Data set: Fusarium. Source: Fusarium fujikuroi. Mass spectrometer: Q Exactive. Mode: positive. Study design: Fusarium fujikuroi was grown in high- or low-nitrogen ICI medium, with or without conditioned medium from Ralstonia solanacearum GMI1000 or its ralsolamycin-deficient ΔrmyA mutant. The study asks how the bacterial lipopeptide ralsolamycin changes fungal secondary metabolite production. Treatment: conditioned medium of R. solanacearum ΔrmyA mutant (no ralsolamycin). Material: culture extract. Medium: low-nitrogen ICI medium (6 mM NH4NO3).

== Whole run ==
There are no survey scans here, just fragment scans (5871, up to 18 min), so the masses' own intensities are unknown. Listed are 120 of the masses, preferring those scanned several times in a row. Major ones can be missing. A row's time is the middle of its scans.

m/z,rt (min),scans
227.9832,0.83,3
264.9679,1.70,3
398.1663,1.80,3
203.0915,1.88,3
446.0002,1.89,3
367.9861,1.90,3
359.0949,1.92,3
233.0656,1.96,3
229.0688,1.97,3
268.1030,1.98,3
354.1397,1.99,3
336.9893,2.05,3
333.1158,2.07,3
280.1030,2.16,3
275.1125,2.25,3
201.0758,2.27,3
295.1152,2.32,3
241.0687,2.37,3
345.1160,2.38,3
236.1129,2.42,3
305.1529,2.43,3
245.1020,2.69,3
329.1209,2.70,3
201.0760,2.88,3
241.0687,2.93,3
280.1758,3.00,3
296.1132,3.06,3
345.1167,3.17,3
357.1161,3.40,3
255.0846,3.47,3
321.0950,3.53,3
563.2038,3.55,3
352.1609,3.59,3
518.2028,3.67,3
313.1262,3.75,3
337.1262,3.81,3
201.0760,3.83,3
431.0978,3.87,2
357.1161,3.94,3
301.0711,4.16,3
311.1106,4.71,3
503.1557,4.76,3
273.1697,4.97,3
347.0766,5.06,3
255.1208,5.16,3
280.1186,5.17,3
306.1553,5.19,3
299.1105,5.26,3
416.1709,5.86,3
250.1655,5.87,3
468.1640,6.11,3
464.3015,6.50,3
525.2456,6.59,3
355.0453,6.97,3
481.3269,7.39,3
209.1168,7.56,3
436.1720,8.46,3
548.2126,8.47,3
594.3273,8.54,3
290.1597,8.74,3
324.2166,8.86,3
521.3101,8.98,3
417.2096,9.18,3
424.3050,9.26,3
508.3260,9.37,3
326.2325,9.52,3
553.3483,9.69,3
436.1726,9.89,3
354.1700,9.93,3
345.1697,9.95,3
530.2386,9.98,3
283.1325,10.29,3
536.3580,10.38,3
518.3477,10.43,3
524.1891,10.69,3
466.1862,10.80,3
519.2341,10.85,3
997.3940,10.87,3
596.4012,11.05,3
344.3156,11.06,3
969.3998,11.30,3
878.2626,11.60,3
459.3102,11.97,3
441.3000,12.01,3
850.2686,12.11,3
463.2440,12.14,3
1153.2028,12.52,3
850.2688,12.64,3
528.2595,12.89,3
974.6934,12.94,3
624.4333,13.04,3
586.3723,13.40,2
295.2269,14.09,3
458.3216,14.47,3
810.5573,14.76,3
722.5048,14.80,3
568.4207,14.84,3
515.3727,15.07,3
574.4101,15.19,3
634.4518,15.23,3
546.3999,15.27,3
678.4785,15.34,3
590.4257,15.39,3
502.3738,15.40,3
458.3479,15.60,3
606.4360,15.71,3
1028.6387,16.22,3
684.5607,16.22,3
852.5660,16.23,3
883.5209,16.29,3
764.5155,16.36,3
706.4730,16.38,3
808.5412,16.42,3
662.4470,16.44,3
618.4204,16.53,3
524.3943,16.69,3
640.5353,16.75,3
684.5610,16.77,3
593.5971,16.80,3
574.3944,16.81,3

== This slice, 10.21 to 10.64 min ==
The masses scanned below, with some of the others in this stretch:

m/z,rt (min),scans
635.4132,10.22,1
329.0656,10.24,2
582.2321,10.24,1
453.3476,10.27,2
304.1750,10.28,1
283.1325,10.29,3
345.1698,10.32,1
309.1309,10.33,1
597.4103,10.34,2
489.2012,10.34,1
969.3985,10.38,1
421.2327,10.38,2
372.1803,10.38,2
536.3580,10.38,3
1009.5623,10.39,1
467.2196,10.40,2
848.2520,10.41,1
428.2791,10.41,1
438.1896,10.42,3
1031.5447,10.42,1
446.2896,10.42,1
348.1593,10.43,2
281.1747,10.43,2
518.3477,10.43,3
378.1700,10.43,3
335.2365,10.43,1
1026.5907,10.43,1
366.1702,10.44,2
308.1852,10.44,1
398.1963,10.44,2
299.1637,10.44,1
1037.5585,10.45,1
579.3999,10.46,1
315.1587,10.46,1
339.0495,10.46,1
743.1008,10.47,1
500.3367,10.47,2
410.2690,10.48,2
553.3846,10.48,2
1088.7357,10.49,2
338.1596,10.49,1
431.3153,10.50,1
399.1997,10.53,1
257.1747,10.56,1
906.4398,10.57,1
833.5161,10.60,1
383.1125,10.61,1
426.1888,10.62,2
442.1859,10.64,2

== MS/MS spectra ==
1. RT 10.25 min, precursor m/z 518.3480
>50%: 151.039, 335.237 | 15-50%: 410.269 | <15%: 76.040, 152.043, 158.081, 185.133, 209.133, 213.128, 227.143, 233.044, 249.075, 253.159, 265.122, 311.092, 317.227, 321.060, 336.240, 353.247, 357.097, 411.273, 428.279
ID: The ion is C30H48NO6+. This ion alone may not settle the call. Estimated probability 0.92.
Annotated peaks:
  76.040 C2H6NO2+
  151.039 C8H7O3+
  158.081 C7H12NO3+
  185.133 C14H17+
  209.133 C16H17+
  213.128 C15H17O+
  227.143 C16H19O+
  253.159 C18H21O+
  265.122 C18H17O2+
  353.247 C24H33O2+
  410.269 C23H38O6+•
  428.279 C26H38NO4+ (C4H10O2 lost)

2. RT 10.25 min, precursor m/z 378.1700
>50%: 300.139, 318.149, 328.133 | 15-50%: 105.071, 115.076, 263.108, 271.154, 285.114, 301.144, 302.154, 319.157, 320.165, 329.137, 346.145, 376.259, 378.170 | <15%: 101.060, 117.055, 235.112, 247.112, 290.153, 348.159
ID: Tentative composition C23H24NO4+. Estimated probability 0.82.
Annotated peaks:
  101.060 C5H9O2+
  105.071 C8H9+
  115.076 C6H11O2+
  117.055 C5H9O3+
  235.112 C17H15O+
  247.112 C18H15O+
  263.108 C18H15O2+
  285.114 C17H17O4+ (C6H7N lost)
  300.139 C21H18NO+ (C2H6O3 lost)
  318.149 C21H20NO2+ (C2H4O2 lost)
  319.157 C21H21NO2+•
  320.165 C21H22NO2+ (C2H2O2 lost)
  328.133 C22H18NO2+
  346.145 C22H20NO3+ (CH4O lost)
  348.159 C22H22NO3+ (CH2O lost)
  378.170 C23H24NO4+ precursor

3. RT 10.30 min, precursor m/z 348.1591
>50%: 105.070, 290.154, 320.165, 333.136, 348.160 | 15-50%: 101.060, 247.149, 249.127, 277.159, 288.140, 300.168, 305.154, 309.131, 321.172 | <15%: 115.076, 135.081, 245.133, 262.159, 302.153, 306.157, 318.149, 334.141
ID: Tentative composition C22H22NO3+. Estimated probability 0.65.
Annotated peaks:
  101.060 C5H9O2+
  105.070 C8H9+
  115.076 C6H11O2+
  135.081 C9H11O+
  245.133 C19H17+
  247.149 C19H19+
  249.127 C18H17O+ (C4H5NO2 lost)
  262.159 C19H20N+ (C3H2O3 lost)
  277.159 C20H21O+ (C2HNO2 lost)
  288.140 C20H18NO+ (C2H4O2 lost)
  290.154 C20H20NO+ (C2H2O2 lost)
  305.154 C21H21O2+ (HNCO lost)
  318.149 C21H20NO2+ (CH2O lost)
  320.165 C21H22NO2+ (CO lost)
  333.136 C21H19NO3+•
  348.160 C22H22NO3+ precursor

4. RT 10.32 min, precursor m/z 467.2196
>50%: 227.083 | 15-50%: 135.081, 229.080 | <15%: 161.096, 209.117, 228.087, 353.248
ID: Ion C25H36ClO6+, likely [M+H]+ of C25H35ClO6; structure open. Estimated probability 0.96. Likely class: Benzene and substituted derivatives.
Structure candidates for C25H35ClO6 [M+H]+, most likely first:
  CC(C)(c1ccc(OCC(O)CCl)cc1)c1ccc(OCC(O)COCCCCO)cc1: 0.16
  CCOCCOCC(O)COc1ccc(C(C)(C)c2ccc(OCC(O)CCl)cc2)cc1 (in silico): 0.03
  COCC(C)OCC(O)COc1ccc(C(C)(C)c2ccc(OCC(O)CCl)cc2)cc1 (in silico): 0.03
  other: 0.78
Annotated peaks:
  135.081 C9H11O+
  161.096 C11H13O+
  209.117 C12H17O3+
  227.083 C12H16ClO2+
  353.248 C24H33O2+

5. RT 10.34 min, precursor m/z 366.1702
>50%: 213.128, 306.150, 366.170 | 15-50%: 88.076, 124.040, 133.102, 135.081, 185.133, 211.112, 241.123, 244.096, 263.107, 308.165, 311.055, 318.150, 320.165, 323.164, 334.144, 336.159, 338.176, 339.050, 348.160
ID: The ion is C22H24NO4+. Estimated probability 0.99.
Annotated peaks:
  88.076 C4H10NO+
  124.040 C6H6NO2+
  133.102 C10H13+
  135.081 C9H11O+
  185.133 C14H17+
  211.112 C15H15O+
  213.128 C15H17O+
  241.123 C16H17O2+
  263.107 C18H15O2+
  306.150 C20H20NO2+ (C2H4O2 lost)
  308.165 C20H22NO2+ (C2H2O2 lost)
  318.150 C21H20NO2+ (CH4O2 lost)
  320.165 C21H22NO2+ (CH2O2 lost)
  323.164 C21H23O3+ (HNCO lost)
  334.144 C21H20NO3+ (CH4O lost)
  338.176 C21H24NO3+ (CO lost)
  348.160 C22H22NO3+ (H2O lost)
  366.170 C22H24NO4+ precursor

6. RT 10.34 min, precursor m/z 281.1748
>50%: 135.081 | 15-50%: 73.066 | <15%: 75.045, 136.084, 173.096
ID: The ion is C16H25O4+. Estimated probability 1.00.
Annotated peaks:
  73.066 C4H9O+
  75.045 C3H7O2+
  135.081 C9H11O+

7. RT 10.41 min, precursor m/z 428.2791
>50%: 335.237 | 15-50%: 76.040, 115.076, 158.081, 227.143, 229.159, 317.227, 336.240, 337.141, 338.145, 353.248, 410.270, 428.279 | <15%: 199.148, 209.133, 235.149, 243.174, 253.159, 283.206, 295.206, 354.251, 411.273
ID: The ion is C26H38NO4+. Estimated probability 0.96. Likely class: Steroids and steroid derivatives.
Annotated peaks:
  76.040 C2H6NO2+
  115.076 C6H11O2+
  158.081 C7H12NO3+
  199.148 C15H19+
  209.133 C16H17+
  229.159 C16H21O+
  235.149 C18H19+
  243.174 C17H23O+
  253.159 C18H21O+
  283.206 C20H27O+
  295.206 C21H27O+
  317.227 C24H29+
  335.237 C24H31O+ (C2H7NO3 lost)
  353.248 C24H33O2+ (C2H5NO2 lost)
  410.270 C26H36NO3+ (H2O lost)
  428.279 C26H38NO4+ precursor

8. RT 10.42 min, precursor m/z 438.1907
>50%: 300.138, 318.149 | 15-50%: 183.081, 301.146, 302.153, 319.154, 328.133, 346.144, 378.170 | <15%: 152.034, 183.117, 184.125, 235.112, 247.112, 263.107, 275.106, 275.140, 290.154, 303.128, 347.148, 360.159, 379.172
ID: Ion C25H28NO6+, likely [M+H]+ of C25H27NO6; structure open. Estimated probability 0.92.
Annotated peaks:
  152.034 C7H6NO3+
  183.081 C13H11O+
  183.117 C14H15+
  235.112 C17H15O+
  247.112 C18H15O+
  263.107 C18H15O2+
  290.154 C20H20NO+
  300.138 C21H18NO+
  301.146 C18H21O4+
  302.153 C18H22O4+•
  318.149 C21H20NO2+
  328.133 C22H18NO2+
  346.144 C22H20NO3+ (C3H8O3 lost)
  360.159 C23H22NO3+ (C2H6O3 lost)
  378.170 C23H24NO4+ (C2H4O2 lost)

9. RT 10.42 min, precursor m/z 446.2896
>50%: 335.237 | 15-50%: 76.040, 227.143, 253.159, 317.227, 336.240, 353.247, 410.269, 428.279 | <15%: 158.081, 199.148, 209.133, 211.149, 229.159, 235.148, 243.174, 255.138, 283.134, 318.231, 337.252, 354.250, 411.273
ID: Tentatively 7-oxo-glycodeoxycholate, CC(CCC(=O)NCC(=O)O)C1CCC2C3C(=O)CC4CC(O)CCC4(C)C3CC(O)C12C or a related isomer (C26H41NO6, [M+H-H2O]+). Estimated probability 0.51. Likely class: Steroids and steroid derivatives.
Structure candidates for C26H41NO6 [M+H-H2O]+, most likely first:
  7-oxo-glycodeoxycholate, CC(CCC(=O)NCC(=O)O)C1CCC2C3C(=O)CC4CC(O)CCC4(C)C3CC(O)C12C: 0.24
  other: 0.76
Annotated peaks:
  76.040 C2H6NO2+
  158.081 C7H12NO3+
  199.148 C15H19+
  209.133 C16H17+
  211.149 C16H19+
  227.143 C16H19O+
  229.159 C16H21O+
  235.148 C18H19+
  243.174 C17H23O+
  253.159 C18H21O+
  255.138 C17H19O2+
  317.227 C24H29+
  335.237 C24H31O+
  353.247 C24H33O2+ (C2H7NO3 lost)
  410.269 C26H36NO3+ (2 H2O lost)
  428.279 C26H38NO4+ (H2O lost)

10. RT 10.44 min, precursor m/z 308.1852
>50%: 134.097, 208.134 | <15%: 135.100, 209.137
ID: Ion C17H26NO4+, likely [M+H]+ of C17H25NO4; structure open. Estimated probability 0.99. Likely class: Carboxylic acids and derivatives.
Annotated peaks:
  134.097 C9H12N+
  208.134 C12H18NO2+

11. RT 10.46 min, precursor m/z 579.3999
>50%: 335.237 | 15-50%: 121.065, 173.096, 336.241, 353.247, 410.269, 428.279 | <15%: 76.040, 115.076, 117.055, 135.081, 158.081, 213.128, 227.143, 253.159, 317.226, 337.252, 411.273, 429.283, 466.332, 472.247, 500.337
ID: The ion is C32H55N2O7+. This ion alone may not settle the call. Estimated probability 0.91.
Annotated peaks:
  76.040 C2H6NO2+
  115.076 C6H11O2+
  117.055 C5H9O3+
  121.065 C8H9O+
  135.081 C9H11O+
  158.081 C7H12NO3+
  173.096 C12H13O+
  213.128 C15H17O+
  227.143 C16H19O+
  253.159 C18H21O+
  317.226 C24H29+
  410.269 C23H38O6+•
  428.279 C23H40O7+•
  466.332 C30H44NO3+
  500.337 C30H46NO5+

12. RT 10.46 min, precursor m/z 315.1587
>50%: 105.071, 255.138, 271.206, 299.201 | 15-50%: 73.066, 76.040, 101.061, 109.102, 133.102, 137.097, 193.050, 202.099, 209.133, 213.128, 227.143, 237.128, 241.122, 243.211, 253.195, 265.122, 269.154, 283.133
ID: The ion is C19H23O4+. Estimated probability 0.97.
Annotated peaks:
  73.066 C4H9O+
  101.061 C5H9O2+
  105.071 C8H9+
  109.102 C8H13+
  133.102 C10H13+
  137.097 C9H13O+
  193.050 C10H9O4+
  202.099 C13H14O2+•
  209.133 C16H17+
  213.128 C15H17O+
  227.143 C16H19O+ (C3H4O3 lost)
  237.128 C17H17O+ (C2H6O3 lost)
  269.154 C18H21O2+ (CH2O2 lost)
  283.133 C18H19O3+ (CH4O lost)

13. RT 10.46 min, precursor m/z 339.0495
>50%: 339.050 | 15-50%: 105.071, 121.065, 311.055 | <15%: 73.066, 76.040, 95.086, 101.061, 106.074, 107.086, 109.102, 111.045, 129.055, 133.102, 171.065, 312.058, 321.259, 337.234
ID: Tentative composition C18H11O7+. May be an in-source fragment.

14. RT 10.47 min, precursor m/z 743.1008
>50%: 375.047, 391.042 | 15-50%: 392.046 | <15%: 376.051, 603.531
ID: Tentative formulas, best first: C33H28O18P+ 0.19.

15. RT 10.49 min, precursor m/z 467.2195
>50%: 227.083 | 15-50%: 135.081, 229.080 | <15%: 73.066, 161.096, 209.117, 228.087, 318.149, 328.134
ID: Ion C25H36ClO6+, likely [M+H]+ of C25H35ClO6; structure open. Estimated probability 0.95. Likely class: Benzene and substituted derivatives.
Structure candidates for C25H35ClO6 [M+H]+, most likely first:
  CC(C)(c1ccc(OCC(O)CCl)cc1)c1ccc(OCC(O)COCCCCO)cc1: 0.16
  CCOCCOCC(O)COc1ccc(C(C)(C)c2ccc(OCC(O)CCl)cc2)cc1 (in silico): 0.03
  COCC(C)OCC(O)COc1ccc(C(C)(C)c2ccc(OCC(O)CCl)cc2)cc1 (in silico): 0.03
  other: 0.78
Annotated peaks:
  73.066 C4H9O+
  135.081 C9H11O+
  161.096 C11H13O+
  209.117 C12H17O3+
  227.083 C12H16ClO2+

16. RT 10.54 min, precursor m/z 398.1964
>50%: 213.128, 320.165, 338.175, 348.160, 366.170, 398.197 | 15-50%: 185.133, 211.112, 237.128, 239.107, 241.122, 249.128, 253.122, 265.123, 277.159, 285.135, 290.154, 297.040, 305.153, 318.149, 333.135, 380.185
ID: The ion is C23H28NO5+. Estimated probability 0.99.
Annotated peaks:
  185.133 C14H17+
  211.112 C15H15O+
  213.128 C15H17O+
  237.128 C17H17O+
  239.107 C16H15O2+
  241.122 C16H17O2+
  249.128 C18H17O+
  253.122 C17H17O2+
  265.123 C18H17O2+
  277.159 C20H21O+
  290.154 C20H20NO+
  318.149 C21H20NO2+
  320.165 C21H22NO2+ (C2H6O3 lost)
  338.175 C21H24NO3+ (C2H4O2 lost)
  348.160 C22H22NO3+
  366.170 C22H24NO4+ (CH4O lost)
  380.185 C23H26NO4+ (H2O lost)
  398.197 C23H28NO5+ precursor

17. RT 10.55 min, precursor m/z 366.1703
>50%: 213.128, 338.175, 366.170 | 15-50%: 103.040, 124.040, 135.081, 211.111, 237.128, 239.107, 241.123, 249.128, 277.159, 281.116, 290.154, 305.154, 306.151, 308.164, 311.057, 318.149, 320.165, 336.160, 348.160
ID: The ion is C22H24NO4+. Estimated probability 0.99.
Annotated peaks:
  103.040 C4H7O3+
  124.040 C6H6NO2+
  135.081 C9H11O+
  213.128 C15H17O+
  237.128 C17H17O+
  239.107 C16H15O2+
  241.123 C16H17O2+
  249.128 C18H17O+
  277.159 C20H21O+ (C2H3NO3 lost)
  290.154 C20H20NO+ (C2H4O3 lost)
  305.154 C21H21O2+ (CH3NO2 lost)
  306.151 C20H20NO2+ (C2H4O2 lost)
  308.164 C20H22NO2+ (C2H2O2 lost)
  318.149 C21H20NO2+ (CH4O2 lost)
  320.165 C21H22NO2+ (CH2O2 lost)
  336.160 C21H22NO3+ (CH2O lost)
  338.175 C21H24NO3+ (CO lost)
  348.160 C22H22NO3+ (H2O lost)
  366.170 C22H24NO4+ precursor

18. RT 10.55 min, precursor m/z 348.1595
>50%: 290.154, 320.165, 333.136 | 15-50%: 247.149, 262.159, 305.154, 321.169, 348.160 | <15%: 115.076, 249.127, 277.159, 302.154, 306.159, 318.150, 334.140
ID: Tentative composition C22H22NO3+. Estimated probability 0.65.
Annotated peaks:
  115.076 C6H11O2+
  247.149 C19H19+
  262.159 C19H20N+ (C3H2O3 lost)
  277.159 C20H21O+ (C2HNO2 lost)
  290.154 C20H20NO+ (C2H2O2 lost)
  302.154 C21H20NO+ (CH2O2 lost)
  305.154 C21H21O2+ (HNCO lost)
  318.150 C21H20NO2+ (CH2O lost)
  320.165 C21H22NO2+ (CO lost)
  333.136 C21H19NO3+•
  348.160 C22H22NO3+ precursor

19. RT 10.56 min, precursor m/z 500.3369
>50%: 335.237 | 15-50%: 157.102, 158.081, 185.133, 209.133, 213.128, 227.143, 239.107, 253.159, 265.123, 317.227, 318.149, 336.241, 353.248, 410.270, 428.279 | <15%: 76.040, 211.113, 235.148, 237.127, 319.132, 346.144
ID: Tentative composition C30H46NO5+. This scan alone may not settle the call. Estimated probability 0.74.
Annotated peaks:
  76.040 C2H6NO2+
  157.102 C12H13+
  158.081 C7H12NO3+
  185.133 C14H17+
  209.133 C16H17+
  211.113 C15H15O+
  213.128 C15H17O+
  227.143 C16H19O+
  235.148 C18H19+
  239.107 C16H15O2+
  253.159 C18H21O+
  265.123 C18H17O2+
  335.237 C24H31O+
  353.248 C24H33O2+
  410.270 C26H36NO3+ (C4H10O2 lost)

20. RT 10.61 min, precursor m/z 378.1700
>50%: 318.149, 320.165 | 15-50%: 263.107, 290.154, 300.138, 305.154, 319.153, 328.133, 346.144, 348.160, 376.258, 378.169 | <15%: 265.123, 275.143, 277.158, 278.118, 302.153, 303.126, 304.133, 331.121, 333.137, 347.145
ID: Tentative composition C23H24NO4+. Estimated probability 0.65.
Annotated peaks:
  263.107 C18H15O2+
  265.123 C18H17O2+
  275.143 C20H19O+
  277.158 C20H21O+
  278.118 C18H16NO2+
  290.154 C20H20NO+ (C3H4O3 lost)
  300.138 C21H18NO+ (C2H6O3 lost)
  303.126 C20H17NO2+•
  305.154 C21H21O2+ (C2H3NO2 lost)
  318.149 C21H20NO2+ (C2H4O2 lost)
  320.165 C21H22NO2+ (C2H2O2 lost)
  328.133 C22H18NO2+
  333.137 C21H19NO3+•
  346.144 C22H20NO3+ (CH4O lost)
  348.160 C22H22NO3+ (CH2O lost)
  378.169 C23H24NO4+ precursor

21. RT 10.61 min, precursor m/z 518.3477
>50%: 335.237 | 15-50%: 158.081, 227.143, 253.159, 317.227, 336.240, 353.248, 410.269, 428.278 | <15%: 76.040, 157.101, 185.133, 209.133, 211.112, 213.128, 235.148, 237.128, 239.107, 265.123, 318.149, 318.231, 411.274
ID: Fragments with one fitting formula: 157.101 C12H13+, 76.040 C2H6NO2+.

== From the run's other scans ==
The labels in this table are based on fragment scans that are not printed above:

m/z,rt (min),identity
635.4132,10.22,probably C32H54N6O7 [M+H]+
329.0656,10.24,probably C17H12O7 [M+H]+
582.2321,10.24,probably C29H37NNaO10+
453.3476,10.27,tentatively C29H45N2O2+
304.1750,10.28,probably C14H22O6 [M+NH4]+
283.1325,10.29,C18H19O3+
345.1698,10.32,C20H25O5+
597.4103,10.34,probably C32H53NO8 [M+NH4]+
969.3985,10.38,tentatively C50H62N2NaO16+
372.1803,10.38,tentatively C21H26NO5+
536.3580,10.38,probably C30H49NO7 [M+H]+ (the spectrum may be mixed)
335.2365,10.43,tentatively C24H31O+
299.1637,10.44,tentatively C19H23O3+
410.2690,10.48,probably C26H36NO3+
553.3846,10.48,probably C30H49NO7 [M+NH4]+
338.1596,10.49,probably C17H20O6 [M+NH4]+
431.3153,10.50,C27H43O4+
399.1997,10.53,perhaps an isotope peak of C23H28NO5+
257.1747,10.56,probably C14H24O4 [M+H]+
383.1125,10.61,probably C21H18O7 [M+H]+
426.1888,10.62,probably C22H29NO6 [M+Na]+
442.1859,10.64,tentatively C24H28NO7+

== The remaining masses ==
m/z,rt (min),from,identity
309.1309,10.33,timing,probably [M+Na]+ of the molecule that gives 304.1750 (C14H22O6)
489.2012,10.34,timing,probably [M+Na]+ of the molecule that gives 467.2196 (C25H35ClO6)
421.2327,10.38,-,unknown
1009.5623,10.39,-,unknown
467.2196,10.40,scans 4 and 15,probably C25H35ClO6 [M+H]+
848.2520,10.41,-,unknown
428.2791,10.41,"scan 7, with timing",probably [M+H-2H2O]+ of the molecule that gives 446.2896 (tentatively 7-oxo-glycodeoxycholate or an isomer)
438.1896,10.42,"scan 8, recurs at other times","probably C25H27NO6 [M+H]+ (perhaps background, or a peak's tail)"
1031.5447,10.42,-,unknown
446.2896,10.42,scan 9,"tentatively 7-oxo-glycodeoxycholate or an isomer, C26H41NO6 [M+H-H2O]+"
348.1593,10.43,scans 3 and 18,tentatively C22H22NO3+
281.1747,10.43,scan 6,C16H25O4+
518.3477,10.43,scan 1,probably C30H48NO6+
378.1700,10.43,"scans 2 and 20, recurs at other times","tentatively C23H24NO4+ (perhaps background, or a peak's tail)"
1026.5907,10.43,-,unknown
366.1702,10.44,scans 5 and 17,C22H24NO4+
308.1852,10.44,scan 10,probably C17H25NO4 [M+H]+
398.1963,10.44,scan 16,C23H28NO5+
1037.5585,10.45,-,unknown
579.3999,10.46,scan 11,probably C32H55N2O7+
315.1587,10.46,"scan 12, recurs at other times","C19H23O4+ (perhaps background, or a peak's tail)"
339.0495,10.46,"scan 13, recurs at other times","tentatively C18H11O7+ (perhaps background, or a peak's tail)"
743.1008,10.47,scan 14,unknown
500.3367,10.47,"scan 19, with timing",probably [M+H-2H2O]+ of the molecule that gives 553.3846 (C30H49NO7)
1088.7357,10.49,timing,probably [2M+NH4]+ of the molecule that gives 553.3846 (C30H49NO7)
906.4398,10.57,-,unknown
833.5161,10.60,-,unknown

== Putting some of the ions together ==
- At 10.28 min, 2 masses probably come from one molecule, C14H22O6: 304.1750 [M+NH4]+ and 309.1309 [M+Na]+.
- At 10.40 min, 2 masses probably come from one molecule, C25H35ClO6: 467.2196 [M+H]+ and 489.2012 [M+Na]+.
- At 10.42 min, 2 masses probably come from one molecule, tentatively 7-oxo-glycodeoxycholate or an isomer (C26H41NO6): 446.2896 [M+H-H2O]+ and 428.2791 [M+H-2H2O]+.
- At 10.48 min, 3 masses probably come from one molecule, C30H49NO7: 553.3846 [M+NH4]+, 500.3367 [M+H-2H2O]+ and 1088.7357 [2M+NH4]+.